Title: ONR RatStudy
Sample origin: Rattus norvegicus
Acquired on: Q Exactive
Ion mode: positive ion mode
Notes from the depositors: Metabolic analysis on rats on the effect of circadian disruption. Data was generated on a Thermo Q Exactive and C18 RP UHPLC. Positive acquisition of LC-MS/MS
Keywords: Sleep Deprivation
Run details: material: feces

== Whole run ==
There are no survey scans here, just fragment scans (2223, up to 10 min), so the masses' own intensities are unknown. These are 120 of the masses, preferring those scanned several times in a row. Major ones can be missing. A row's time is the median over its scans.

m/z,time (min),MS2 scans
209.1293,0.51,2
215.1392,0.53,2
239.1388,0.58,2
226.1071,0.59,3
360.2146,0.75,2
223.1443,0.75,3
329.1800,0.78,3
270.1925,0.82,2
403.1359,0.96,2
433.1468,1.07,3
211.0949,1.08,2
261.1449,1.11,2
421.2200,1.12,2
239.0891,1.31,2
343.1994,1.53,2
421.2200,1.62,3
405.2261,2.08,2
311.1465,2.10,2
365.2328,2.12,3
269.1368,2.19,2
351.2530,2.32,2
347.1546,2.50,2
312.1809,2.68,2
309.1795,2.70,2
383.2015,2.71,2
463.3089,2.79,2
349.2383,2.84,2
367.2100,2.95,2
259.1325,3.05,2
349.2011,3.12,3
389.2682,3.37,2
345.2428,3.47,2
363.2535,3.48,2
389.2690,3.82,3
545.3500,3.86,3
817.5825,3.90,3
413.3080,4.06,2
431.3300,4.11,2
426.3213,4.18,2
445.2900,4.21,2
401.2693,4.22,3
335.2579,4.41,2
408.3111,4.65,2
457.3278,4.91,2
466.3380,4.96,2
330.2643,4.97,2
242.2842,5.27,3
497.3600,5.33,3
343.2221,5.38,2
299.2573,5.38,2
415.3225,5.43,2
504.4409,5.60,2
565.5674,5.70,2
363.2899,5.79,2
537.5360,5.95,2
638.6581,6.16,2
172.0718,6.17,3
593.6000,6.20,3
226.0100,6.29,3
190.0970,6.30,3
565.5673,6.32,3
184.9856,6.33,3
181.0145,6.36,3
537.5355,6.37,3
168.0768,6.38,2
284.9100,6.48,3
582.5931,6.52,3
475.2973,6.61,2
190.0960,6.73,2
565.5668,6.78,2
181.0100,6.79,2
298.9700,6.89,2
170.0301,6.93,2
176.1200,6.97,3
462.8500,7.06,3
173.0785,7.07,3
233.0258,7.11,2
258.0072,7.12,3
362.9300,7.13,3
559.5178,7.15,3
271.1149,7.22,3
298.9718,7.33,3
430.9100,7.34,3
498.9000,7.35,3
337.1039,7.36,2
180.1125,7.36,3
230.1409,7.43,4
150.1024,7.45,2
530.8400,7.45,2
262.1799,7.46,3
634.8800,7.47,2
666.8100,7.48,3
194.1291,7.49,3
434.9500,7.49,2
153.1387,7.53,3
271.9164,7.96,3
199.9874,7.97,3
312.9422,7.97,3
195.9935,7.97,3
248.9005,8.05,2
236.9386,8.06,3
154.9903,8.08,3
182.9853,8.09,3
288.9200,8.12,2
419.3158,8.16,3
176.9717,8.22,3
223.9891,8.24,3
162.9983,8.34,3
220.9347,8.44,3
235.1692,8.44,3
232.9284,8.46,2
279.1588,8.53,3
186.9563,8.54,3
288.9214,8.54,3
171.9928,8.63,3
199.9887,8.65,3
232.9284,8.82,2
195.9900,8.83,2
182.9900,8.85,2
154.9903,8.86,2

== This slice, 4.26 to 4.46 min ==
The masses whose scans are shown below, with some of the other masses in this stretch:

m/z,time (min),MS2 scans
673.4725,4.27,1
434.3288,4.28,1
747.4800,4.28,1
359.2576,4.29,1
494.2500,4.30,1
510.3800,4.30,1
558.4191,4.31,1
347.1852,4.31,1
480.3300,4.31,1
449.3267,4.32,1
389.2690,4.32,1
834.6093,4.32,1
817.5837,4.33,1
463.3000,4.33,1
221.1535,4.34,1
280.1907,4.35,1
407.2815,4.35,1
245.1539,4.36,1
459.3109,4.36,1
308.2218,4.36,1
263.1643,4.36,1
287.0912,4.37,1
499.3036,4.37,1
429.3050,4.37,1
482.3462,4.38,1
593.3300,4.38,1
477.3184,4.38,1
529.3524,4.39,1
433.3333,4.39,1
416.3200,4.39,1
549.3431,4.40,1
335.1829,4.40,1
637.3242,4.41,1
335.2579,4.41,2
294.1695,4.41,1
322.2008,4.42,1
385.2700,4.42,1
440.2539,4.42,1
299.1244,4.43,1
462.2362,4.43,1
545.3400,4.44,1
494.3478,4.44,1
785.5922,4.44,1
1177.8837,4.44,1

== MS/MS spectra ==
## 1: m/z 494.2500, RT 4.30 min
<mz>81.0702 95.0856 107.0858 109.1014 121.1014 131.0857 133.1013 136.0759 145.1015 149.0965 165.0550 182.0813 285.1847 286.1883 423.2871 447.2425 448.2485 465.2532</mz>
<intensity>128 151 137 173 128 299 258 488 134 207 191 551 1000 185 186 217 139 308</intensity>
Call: Ion C29H36NO6+, likely [M+H]+ of C29H35NO6; structure open.
Peak assignments:
  81.0702: C6H9+
  95.0856: C7H11+
  107.0858: C8H11+
  109.1014: C8H13+
  121.1014: C9H13+
  131.0857: C10H11+
  133.1013: C10H13+
  136.0759: C8H10NO+
  145.1015: C11H13+
  149.0965: C10H13O+
  165.0550: C9H9O3+
  182.0813: C9H12NO3+
  285.1847: C19H25O2+
  447.2425: C28H33NO4+•
  448.2485: C28H34NO4+ (CH2O2 lost)
  465.2532: C28H35NO5+•

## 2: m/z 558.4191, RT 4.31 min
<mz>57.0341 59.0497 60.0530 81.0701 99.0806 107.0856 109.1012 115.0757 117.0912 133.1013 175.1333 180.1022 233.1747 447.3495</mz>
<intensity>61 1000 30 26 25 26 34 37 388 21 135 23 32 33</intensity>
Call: Likely PPG (9), CC(O)COC(C)COC(C)COC(C)COC(C)COC(C)COC(C)COC(C)COC(C)CO (C27H56O10, [M+NH4]+). Likely class: Organooxygen compounds.
Peak assignments:
  57.0341: C3H5O+
  59.0497: C3H7O+
  117.0912: C6H13O2+
  175.1333: C9H19O3+
Ranked candidates for C27H56O10 [M+NH4]+:
  PPG (9), CC(O)COC(C)COC(C)COC(C)COC(C)COC(C)COC(C)COC(C)COC(C)CO, p=89%
  not listed, p=11%

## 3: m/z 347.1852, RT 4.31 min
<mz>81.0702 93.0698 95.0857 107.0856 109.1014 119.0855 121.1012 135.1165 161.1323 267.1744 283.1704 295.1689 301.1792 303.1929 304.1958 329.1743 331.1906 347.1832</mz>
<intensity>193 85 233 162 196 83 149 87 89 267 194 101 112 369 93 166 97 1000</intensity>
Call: The ion is C20H27O5+.
Peak assignments:
  81.0702: C6H9+
  93.0698: C7H9+
  95.0857: C7H11+
  107.0856: C8H11+
  109.1014: C8H13+
  119.0855: C9H11+
  121.1012: C9H13+
  135.1165: C10H15+
  161.1323: C12H17+
  267.1744: C19H23O+ (CH4O4 lost)
  283.1704: C19H23O2+ (CH2O2 + H2O lost)
  301.1792: C19H25O3+ (CH2O2 lost)
  329.1743: C20H25O4+ (H2O lost)
  347.1832: C20H27O5+ precursor

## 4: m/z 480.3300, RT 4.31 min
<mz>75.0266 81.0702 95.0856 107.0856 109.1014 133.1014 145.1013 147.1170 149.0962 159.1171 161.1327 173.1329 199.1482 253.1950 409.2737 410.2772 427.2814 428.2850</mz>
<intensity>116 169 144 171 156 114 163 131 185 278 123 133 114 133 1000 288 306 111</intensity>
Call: Ion C27H46NO6+, likely [M+NH4]+ of C27H42O6; structure open. Likely class: Steroids and steroid derivatives.
Peak assignments:
  81.0702: C6H9+
  95.0856: C7H11+
  107.0856: C8H11+
  109.1014: C8H13+
  133.1014: C10H13+
  145.1013: C11H13+
  147.1170: C11H15+
  149.0962: C10H13O+
  159.1171: C12H15+
  161.1327: C12H17+
  173.1329: C13H17+
  199.1482: C15H19+
  253.1950: C19H25+
  409.2737: C27H37O3+

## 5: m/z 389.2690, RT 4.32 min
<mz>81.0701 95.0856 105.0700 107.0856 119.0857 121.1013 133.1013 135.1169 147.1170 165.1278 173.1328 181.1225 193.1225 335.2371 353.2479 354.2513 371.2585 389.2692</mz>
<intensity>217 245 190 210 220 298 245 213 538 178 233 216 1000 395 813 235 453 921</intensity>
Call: The ion is C24H37O4+.
Peak assignments:
  81.0701: C6H9+
  95.0856: C7H11+
  105.0700: C8H9+
  107.0856: C8H11+
  119.0857: C9H11+
  121.1013: C9H13+
  133.1013: C10H13+
  135.1169: C10H15+
  147.1170: C11H15+
  165.1278: C11H17O+
  173.1328: C13H17+
  181.1225: C11H17O2+
  193.1225: C12H17O2+
  335.2371: C24H31O+ (3 H2O lost)
  353.2479: C24H33O2+ (2 H2O lost)
  371.2585: C24H35O3+ (H2O lost)
  389.2692: C24H37O4+ precursor

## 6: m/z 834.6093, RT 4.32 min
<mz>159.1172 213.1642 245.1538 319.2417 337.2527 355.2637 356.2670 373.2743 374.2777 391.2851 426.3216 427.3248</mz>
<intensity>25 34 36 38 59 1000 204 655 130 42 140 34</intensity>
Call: The ion is C48H84NO10+.
Peak assignments:
  337.2527: C24H33O+
  355.2637: C24H35O2+
  373.2743: C24H37O3+
  391.2851: C24H39O4+
  426.3216: C24H44NO5+

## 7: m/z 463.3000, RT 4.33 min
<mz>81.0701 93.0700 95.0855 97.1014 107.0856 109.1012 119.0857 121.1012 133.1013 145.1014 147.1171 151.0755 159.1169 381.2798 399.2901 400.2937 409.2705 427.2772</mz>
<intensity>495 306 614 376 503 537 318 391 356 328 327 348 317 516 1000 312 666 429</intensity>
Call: Comes out with scan 4, and the two masses fit one molecule, C27H42O6, as [M+NH4]+ there and [M+H]+ here. Going by this scan only: Neutral losses: 2 H2O to 427.2772, 3 H2O to 409.2705. Low-mass fragments fit 159.1169 C12H15+, 147.1171 C11H15+, 145.1014 C11H13+, 133.1013 C10H13+, 121.1012 C9H13+, 119.0857 C9H11+, 109.1012 C8H13+, 107.0856 C8H11+, 97.1014 C7H13+, 95.0855 C7H11+, 93.0700 C7H9+, 81.0701 C6H9+.

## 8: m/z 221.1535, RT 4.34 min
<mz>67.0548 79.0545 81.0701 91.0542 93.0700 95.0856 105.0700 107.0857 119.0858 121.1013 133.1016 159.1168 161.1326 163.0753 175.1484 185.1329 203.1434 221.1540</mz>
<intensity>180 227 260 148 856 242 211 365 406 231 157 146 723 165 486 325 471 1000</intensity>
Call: The ion is C14H21O2+.
Peak assignments:
  67.0548: C5H7+
  79.0545: C6H7+
  81.0701: C6H9+
  91.0542: C7H7+
  93.0700: C7H9+
  95.0856: C7H11+
  105.0700: C8H9+
  107.0857: C8H11+
  119.0858: C9H11+
  121.1013: C9H13+
  133.1016: C10H13+ (C4H8O2 lost)
  159.1168: C12H15+ (C2H6O2 lost)
  161.1326: C12H17+ (C2H4O2 lost)
  163.0753: C10H11O2+ (C4H10 lost)
  175.1484: C13H19+ (CH2O2 lost)
  185.1329: C14H17+ (2 H2O lost)
  203.1434: C14H19O+ (H2O lost)
  221.1540: C14H21O2+ precursor

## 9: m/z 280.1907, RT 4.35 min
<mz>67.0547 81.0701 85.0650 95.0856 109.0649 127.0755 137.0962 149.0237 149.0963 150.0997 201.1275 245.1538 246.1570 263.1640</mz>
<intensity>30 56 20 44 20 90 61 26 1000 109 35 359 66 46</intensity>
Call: The ion is C16H26NO3+.
Peak assignments:
  81.0701: C6H9+
  95.0856: C7H11+
  127.0755: C7H11O2+
  137.0962: C9H13O+
  149.0963: C10H13O+
  245.1538: C16H21O2+ (H2O + NH3 lost)
  263.1640: C16H23O3+ (NH3 lost)

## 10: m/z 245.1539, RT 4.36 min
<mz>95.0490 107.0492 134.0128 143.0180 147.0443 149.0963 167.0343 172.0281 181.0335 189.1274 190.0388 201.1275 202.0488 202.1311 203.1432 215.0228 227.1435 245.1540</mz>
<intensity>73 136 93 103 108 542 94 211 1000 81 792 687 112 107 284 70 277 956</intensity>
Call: The ion is C16H21O2+. This scan alone may not settle the call.

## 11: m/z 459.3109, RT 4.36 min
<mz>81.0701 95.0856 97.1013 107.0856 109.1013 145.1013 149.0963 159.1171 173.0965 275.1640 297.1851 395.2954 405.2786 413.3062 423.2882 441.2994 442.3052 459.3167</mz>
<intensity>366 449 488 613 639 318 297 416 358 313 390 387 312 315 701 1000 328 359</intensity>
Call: The ion is C28H43O5+.
Peak assignments:
  81.0701: C6H9+
  95.0856: C7H11+
  97.1013: C7H13+
  107.0856: C8H11+
  109.1013: C8H13+
  145.1013: C11H13+
  149.0963: C10H13O+
  159.1171: C12H15+
  173.0965: C12H13O+
  275.1640: C17H23O3+
  297.1851: C20H25O2+
  395.2954: C27H39O2+ (CH2O2 + H2O lost)
  405.2786: C28H37O2+ (3 H2O lost)
  413.3062: C27H41O3+ (CH2O2 lost)
  423.2882: C28H39O3+ (2 H2O lost)
  441.2994: C28H41O4+ (H2O lost)

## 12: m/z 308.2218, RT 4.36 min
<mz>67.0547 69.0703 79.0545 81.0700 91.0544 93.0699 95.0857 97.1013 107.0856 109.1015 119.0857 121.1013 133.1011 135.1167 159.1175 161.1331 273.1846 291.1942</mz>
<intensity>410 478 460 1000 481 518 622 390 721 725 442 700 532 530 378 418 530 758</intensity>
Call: Best ion formula, uncertain: C18H30NO3+.
Peak assignments:
  67.0547: C5H7+
  69.0703: C5H9+
  79.0545: C6H7+
  81.0700: C6H9+
  91.0544: C7H7+
  93.0699: C7H9+
  95.0857: C7H11+
  97.1013: C7H13+
  107.0856: C8H11+
  109.1015: C8H13+
  119.0857: C9H11+
  121.1013: C9H13+
  133.1011: C10H13+
  135.1167: C10H15+
  159.1175: C12H15+
  161.1331: C12H17+
  273.1846: C18H25O2+ (H2O + NH3 lost)
  291.1942: C18H27O3+ (NH3 lost)

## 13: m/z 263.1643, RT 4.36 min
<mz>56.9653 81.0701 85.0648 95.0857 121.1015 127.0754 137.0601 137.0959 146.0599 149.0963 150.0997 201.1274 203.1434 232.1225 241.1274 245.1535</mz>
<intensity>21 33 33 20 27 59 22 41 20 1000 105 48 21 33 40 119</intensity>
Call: The ion is C16H23O3+.
Peak assignments:
  127.0754: C7H11O2+
  137.0959: C9H13O+
  149.0963: C10H13O+
  201.1274: C14H17O+ (C2H6O2 lost)
  245.1535: C16H21O2+ (H2O lost)

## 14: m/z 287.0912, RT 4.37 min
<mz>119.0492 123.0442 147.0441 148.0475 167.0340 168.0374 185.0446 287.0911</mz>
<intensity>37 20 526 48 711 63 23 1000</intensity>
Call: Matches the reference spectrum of Sakuranetin. Formula C16H14O5, ion [M+H]+, structure C1C(=O)c2c(O)cc(OC)cc2OC1c1ccc(O)cc1. Compound class: Flavonoids.
Peak assignments:
  119.0492: C8H7O+
  123.0442: C7H7O2+
  147.0441: C9H7O2+
  167.0340: C8H7O4+
  287.0911: C16H15O5+ precursor

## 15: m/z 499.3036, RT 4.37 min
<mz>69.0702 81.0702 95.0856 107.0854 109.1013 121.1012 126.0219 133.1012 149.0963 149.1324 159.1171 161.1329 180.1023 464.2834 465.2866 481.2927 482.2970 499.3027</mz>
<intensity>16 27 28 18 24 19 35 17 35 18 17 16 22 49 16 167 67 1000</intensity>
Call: Ion C28H44NaO6+, likely [M+Na]+ of C28H44O6; structure open.
Peak assignments:
  69.0702: C5H9+
  81.0702: C6H9+
  95.0856: C7H11+
  107.0854: C8H11+
  109.1013: C8H13+
  121.1012: C9H13+
  133.1012: C10H13+
  149.0963: C10H13O+
  149.1324: C11H17+
  159.1171: C12H15+
  161.1329: C12H17+
  481.2927: C28H42NaO5+ (H2O lost)
  499.3027: C28H44NaO6+ precursor

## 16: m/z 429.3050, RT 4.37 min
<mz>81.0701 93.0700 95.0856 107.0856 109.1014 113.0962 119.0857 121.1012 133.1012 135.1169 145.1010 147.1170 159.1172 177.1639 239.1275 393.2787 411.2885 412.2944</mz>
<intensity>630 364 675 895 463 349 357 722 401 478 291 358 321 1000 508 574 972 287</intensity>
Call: Low-mass fragments fit 159.1172 C12H15+, 147.1170 C11H15+, 145.1010 C11H13+, 135.1169 C10H15+, 133.1012 C10H13+, 121.1012 C9H13+, 119.0857 C9H11+, 109.1014 C8H13+, 107.0856 C8H11+, 95.0856 C7H11+, 93.0700 C7H9+, 81.0701 C6H9+.

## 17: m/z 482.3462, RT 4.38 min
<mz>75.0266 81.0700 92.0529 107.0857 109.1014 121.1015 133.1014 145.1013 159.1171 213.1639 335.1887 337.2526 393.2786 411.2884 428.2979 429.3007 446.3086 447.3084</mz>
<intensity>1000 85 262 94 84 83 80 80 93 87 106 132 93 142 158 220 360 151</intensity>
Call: Best ion formula, uncertain: C27H48NO6+. This scan alone may not settle the call. Much of the strong signal is not assigned to this ion.

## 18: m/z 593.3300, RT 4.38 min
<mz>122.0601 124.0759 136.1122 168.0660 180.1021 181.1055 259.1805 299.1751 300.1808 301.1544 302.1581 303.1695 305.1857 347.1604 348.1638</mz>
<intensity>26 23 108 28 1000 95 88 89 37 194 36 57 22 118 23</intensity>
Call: Tentatively Urobilinogen, CCC1=C(C)C(Cc2[nH]c(Cc3[nH]c(CC4NC(=O)C(C)=C4CC)c(C)c3CCC(=O)O)c(CCC(=O)O)c2C)NC1=O (C33H44N4O6, [M+H]+). Likely class: Tetrapyrroles and derivatives.
Peak assignments:
  136.1122: C9H14N+
  180.1021: C10H14NO2+
  259.1805: C16H23N2O+
  299.1751: C18H23N2O2+
  301.1544: C17H21N2O3+
  303.1695: C17H23N2O3+
  347.1604: C18H23N2O5+
Ranked candidates for C33H44N4O6 [M+H]+:
  Urobilinogen, CCC1=C(C)C(Cc2[nH]c(Cc3[nH]c(CC4NC(=O)C(C)=C4CC)c(C)c3CCC(=O)O)c(CCC(=O)O)c2C)NC1=O, p=60%
  CCC1=C(C)C(Cc2[nH]c(Cc3[nH]c(CC4NC(=O)C(CC)=C4C)c(C)c3CCC(=O)O)c(CCC(=O)O)c2C)NC1=O, p=8%
  not listed, p=32%

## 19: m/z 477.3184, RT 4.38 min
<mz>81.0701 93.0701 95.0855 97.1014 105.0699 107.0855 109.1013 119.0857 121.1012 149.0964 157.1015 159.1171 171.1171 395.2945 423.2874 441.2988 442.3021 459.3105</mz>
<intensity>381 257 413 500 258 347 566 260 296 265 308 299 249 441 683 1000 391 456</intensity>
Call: Appears at about the same time as scan 15, and together they fit one molecule, C28H44O6, as [M+Na]+ there and [M+H]+ here. So this ion is probably C28H45O6+.
Peak assignments:
  81.0701: C6H9+
  93.0701: C7H9+
  95.0855: C7H11+
  97.1014: C7H13+
  105.0699: C8H9+
  107.0855: C8H11+
  109.1013: C8H13+
  119.0857: C9H11+
  121.1012: C9H13+
  149.0964: C10H13O+
  157.1015: C12H13+
  159.1171: C12H15+
  171.1171: C13H15+
  395.2945: C27H39O2+
  423.2874: C28H39O3+ (3 H2O lost)
  441.2988: C28H41O4+ (2 H2O lost)
  459.3105: C28H43O5+ (H2O lost)

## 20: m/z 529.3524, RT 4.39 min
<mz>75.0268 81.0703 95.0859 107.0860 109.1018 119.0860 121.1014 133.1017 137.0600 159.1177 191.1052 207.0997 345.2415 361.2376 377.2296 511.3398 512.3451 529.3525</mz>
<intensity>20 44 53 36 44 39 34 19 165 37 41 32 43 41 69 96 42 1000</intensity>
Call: Best ion formula, uncertain: C32H49O6+.
Peak assignments:
  81.0703: C6H9+
  95.0859: C7H11+
  107.0860: C8H11+
  109.1018: C8H13+
  119.0860: C9H11+
  121.1014: C9H13+
  133.1017: C10H13+
  137.0600: C8H9O2+
  159.1177: C12H15+
  345.2415: C22H33O3+
  361.2376: C22H33O4+
  511.3398: C32H47O5+ (H2O lost)
  529.3525: C32H49O6+ precursor

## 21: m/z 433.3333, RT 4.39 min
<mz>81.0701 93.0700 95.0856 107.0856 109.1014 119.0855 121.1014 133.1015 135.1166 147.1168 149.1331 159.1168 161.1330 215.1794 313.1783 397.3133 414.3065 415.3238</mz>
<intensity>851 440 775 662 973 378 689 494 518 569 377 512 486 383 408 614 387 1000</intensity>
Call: The ion is C27H45O4+.
Peak assignments:
  81.0701: C6H9+
  93.0700: C7H9+
  95.0856: C7H11+
  107.0856: C8H11+
  109.1014: C8H13+
  119.0855: C9H11+
  121.1014: C9H13+
  133.1015: C10H13+
  135.1166: C10H15+
  147.1168: C11H15+
  149.1331: C11H17+
  159.1168: C12H15+
  161.1330: C12H17+
  215.1794: C16H23+
Ranked candidates for C27H44O4 [M+H]+:
  Calcitetrol, C=C1C(=CC=C2CCCC3(C)C2CCC3C(C)CCC(O)C(C)(C)O)CC(O)CC1O, p=27%
  C=C1CCC(O)CC1=CC=C1CCCC2(C)C1CCC2C(C)CCC(O)C(C)(O)CO, p=5%
  1alpha,23S,25-trihydroxycholecalciferol, C=C1C(=CC=C2CCCC3(C)C2CCC3C(C)CC(O)CC(C)(C)O)CC(O)CC1O, p=4%
  not listed, p=64%

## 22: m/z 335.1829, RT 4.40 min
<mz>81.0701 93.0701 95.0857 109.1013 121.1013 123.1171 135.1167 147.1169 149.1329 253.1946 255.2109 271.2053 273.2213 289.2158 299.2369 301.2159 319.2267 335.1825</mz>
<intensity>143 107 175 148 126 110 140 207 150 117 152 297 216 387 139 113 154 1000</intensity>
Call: Low-mass fragments fit 149.1329 C11H17+, 147.1169 C11H15+, 135.1167 C10H15+, 123.1171 C9H15+, 121.1013 C9H13+, 109.1013 C8H13+, 95.0857 C7H11+, 93.0701 C7H9+, 81.0701 C6H9+.

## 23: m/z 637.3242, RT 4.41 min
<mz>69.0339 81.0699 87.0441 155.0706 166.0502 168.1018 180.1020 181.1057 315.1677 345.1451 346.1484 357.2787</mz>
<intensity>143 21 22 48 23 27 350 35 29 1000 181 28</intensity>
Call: Best ion formula, uncertain: C34H45N4O8+.
Peak assignments:
  69.0339: C4H5O+
  155.0706: C8H11O3+
  180.1020: C10H14NO2+
  345.1451: C18H21N2O5+

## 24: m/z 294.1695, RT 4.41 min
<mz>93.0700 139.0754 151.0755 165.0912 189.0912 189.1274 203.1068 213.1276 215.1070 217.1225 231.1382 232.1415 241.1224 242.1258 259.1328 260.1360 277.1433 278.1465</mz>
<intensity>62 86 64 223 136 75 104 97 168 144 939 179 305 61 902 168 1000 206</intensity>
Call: Ion C16H24NO4+, likely [M+NH4]+ of C16H20O4; structure open.
Peak assignments:
  93.0700: C7H9+
  139.0754: C8H11O2+
  151.0755: C9H11O2+
  165.0912: C10H13O2+
  189.0912: C12H13O2+
  189.1274: C13H17O+
  203.1068: C13H15O2+ (C3H9NO2 lost)
  213.1276: C15H17O+
  215.1070: C14H15O2+
  217.1225: C14H17O2+ (C2H7NO2 lost)
  231.1382: C15H19O2+ (CH5NO2 lost)
  241.1224: C16H17O2+ (2 H2O + NH3 lost)
  259.1328: C16H19O3+ (H2O + NH3 lost)
  277.1433: C16H21O4+ (NH3 lost)
Ranked candidates for C16H20O4 [M+NH4]+:
  CC1=C(C)C(=O)C(CCC2(C)CCC(=O)O2)=C(C)C1=O, p=24%
  CC(=CCC1=C(C)C(=O)C(C)=C(C)C1=O)CCC(=O)O, p=16%
  not listed, p=60%

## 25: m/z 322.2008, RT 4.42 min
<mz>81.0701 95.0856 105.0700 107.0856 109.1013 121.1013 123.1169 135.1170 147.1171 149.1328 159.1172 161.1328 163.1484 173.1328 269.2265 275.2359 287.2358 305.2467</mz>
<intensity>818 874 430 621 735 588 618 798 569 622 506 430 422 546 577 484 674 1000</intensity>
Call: Best ion formula, uncertain: C18H28NO4+.
Peak assignments:
  81.0701: C6H9+
  95.0856: C7H11+
  105.0700: C8H9+
  107.0856: C8H11+
  109.1013: C8H13+
  121.1013: C9H13+
  123.1169: C9H15+
  135.1170: C10H15+
  147.1171: C11H15+
  149.1328: C11H17+
  159.1172: C12H15+
  161.1328: C12H17+
  163.1484: C12H19+
  173.1328: C13H17+

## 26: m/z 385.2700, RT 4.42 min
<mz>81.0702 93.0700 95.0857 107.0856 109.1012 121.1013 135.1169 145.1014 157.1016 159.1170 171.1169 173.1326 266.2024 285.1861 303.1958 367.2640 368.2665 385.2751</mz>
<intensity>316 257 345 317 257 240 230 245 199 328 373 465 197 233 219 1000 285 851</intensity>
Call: Low-mass fragments fit 173.1326 C13H17+, 171.1169 C13H15+, 159.1170 C12H15+, 157.1016 C12H13+, 145.1014 C11H13+, 135.1169 C10H15+, 121.1013 C9H13+, 109.1012 C8H13+, 107.0856 C8H11+, 95.0857 C7H11+, 93.0700 C7H9+, 81.0702 C6H9+.

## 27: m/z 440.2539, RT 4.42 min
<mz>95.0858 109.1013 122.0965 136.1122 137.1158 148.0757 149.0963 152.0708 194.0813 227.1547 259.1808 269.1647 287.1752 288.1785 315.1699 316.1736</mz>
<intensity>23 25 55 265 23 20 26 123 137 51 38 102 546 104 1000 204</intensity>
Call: Best ion formula, uncertain: C25H34N3O4+. This spectrum alone may not be enough to confirm it.
Peak assignments:
  122.0965: C8H12N+
  136.1122: C9H14N+
  152.0708: C8H10NO2+
  194.0813: C10H12NO3+
  227.1547: C15H19N2+
  269.1647: C17H21N2O+
  287.1752: C17H23N2O2+
  315.1699: C18H23N2O3+

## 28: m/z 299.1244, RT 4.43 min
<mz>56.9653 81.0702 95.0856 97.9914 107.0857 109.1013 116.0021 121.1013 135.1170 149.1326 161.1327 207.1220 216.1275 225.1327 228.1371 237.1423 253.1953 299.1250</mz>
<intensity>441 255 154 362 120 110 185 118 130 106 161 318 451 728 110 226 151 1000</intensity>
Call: Comes out with scan 24, and together they fit one molecule, C16H20O4, as [M+NH4]+ there and [M+Na]+ here. The ion is then C16H20NaO4+.

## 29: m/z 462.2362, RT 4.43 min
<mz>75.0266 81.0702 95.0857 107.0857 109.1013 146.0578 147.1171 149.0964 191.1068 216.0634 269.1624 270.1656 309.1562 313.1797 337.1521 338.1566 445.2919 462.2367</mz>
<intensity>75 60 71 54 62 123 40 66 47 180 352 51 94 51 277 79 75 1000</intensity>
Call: Low-mass fragments fit 147.1171 C11H15+, 109.1013 C8H13+, 107.0857 C8H11+, 95.0857 C7H11+, 81.0702 C6H9+.

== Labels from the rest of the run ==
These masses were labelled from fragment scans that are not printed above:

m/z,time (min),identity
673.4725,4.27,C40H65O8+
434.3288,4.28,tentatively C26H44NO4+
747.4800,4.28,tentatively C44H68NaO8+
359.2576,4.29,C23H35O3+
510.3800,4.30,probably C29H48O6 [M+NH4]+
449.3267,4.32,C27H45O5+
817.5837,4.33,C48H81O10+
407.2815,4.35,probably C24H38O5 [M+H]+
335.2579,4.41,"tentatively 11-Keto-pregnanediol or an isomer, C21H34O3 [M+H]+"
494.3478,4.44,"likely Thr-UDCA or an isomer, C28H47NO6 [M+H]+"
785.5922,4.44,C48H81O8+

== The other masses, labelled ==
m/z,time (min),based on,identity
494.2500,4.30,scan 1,probably C29H35NO6 [M+H]+
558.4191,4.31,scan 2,"likely PPG (9), C27H56O10 [M+NH4]+, usually a lab contaminant"
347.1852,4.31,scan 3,C20H27O5+
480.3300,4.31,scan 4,probably C27H42O6 [M+NH4]+
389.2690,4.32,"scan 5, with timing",probably [M+H-H2O]+ of the molecule that gives 407.2815 (C24H38O5)
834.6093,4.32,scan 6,C48H84NO10+
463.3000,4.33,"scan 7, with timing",probably [M+H]+ of the molecule that gives 480.3300 (C27H42O6)
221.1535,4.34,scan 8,C14H21O2+
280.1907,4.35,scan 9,C16H26NO3+
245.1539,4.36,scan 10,probably C16H21O2+
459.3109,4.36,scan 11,C28H43O5+
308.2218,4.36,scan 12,tentatively C18H30NO3+
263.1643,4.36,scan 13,C16H23O3+
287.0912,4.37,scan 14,"putatively Sakuranetin, C16H14O5 [M+H]+"
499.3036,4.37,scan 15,probably C28H44O6 [M+Na]+
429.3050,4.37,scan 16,no label
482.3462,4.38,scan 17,tentatively C27H48NO6+ (the spectrum may be mixed)
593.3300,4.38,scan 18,"tentatively Urobilinogen, C33H44N4O6 [M+H]+"
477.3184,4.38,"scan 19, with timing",probably [M+H]+ of the molecule that gives 499.3036 (C28H44O6)
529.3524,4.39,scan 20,tentatively C32H49O6+
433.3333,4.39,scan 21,C27H45O4+
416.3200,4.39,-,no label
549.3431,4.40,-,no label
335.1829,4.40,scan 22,no label
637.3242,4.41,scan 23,tentatively C34H45N4O8+
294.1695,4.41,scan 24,probably C16H20O4 [M+NH4]+
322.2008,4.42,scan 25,tentatively C18H28NO4+
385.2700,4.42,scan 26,no label
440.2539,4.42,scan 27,tentatively C25H34N3O4+
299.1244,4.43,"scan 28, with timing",probably [M+Na]+ of the molecule that gives 294.1695 (C16H20O4)
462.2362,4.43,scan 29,no label
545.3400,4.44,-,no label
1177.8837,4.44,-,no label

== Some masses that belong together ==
- At 4.31 min, 2 masses probably come from one molecule, C27H42O6: 480.3300 [M+NH4]+ and 463.3000 [M+H]+.
- At 4.35 min, 2 masses probably come from one molecule, C24H38O5: 407.2815 [M+H]+ and 389.2690 [M+H-H2O]+.
- At 4.37 min, 2 masses probably come from one molecule, C28H44O6: 499.3036 [M+Na]+ and 477.3184 [M+H]+.
- At 4.41 min, 2 masses probably come from one molecule, C16H20O4: 294.1695 [M+NH4]+ and 299.1244 [M+Na]+.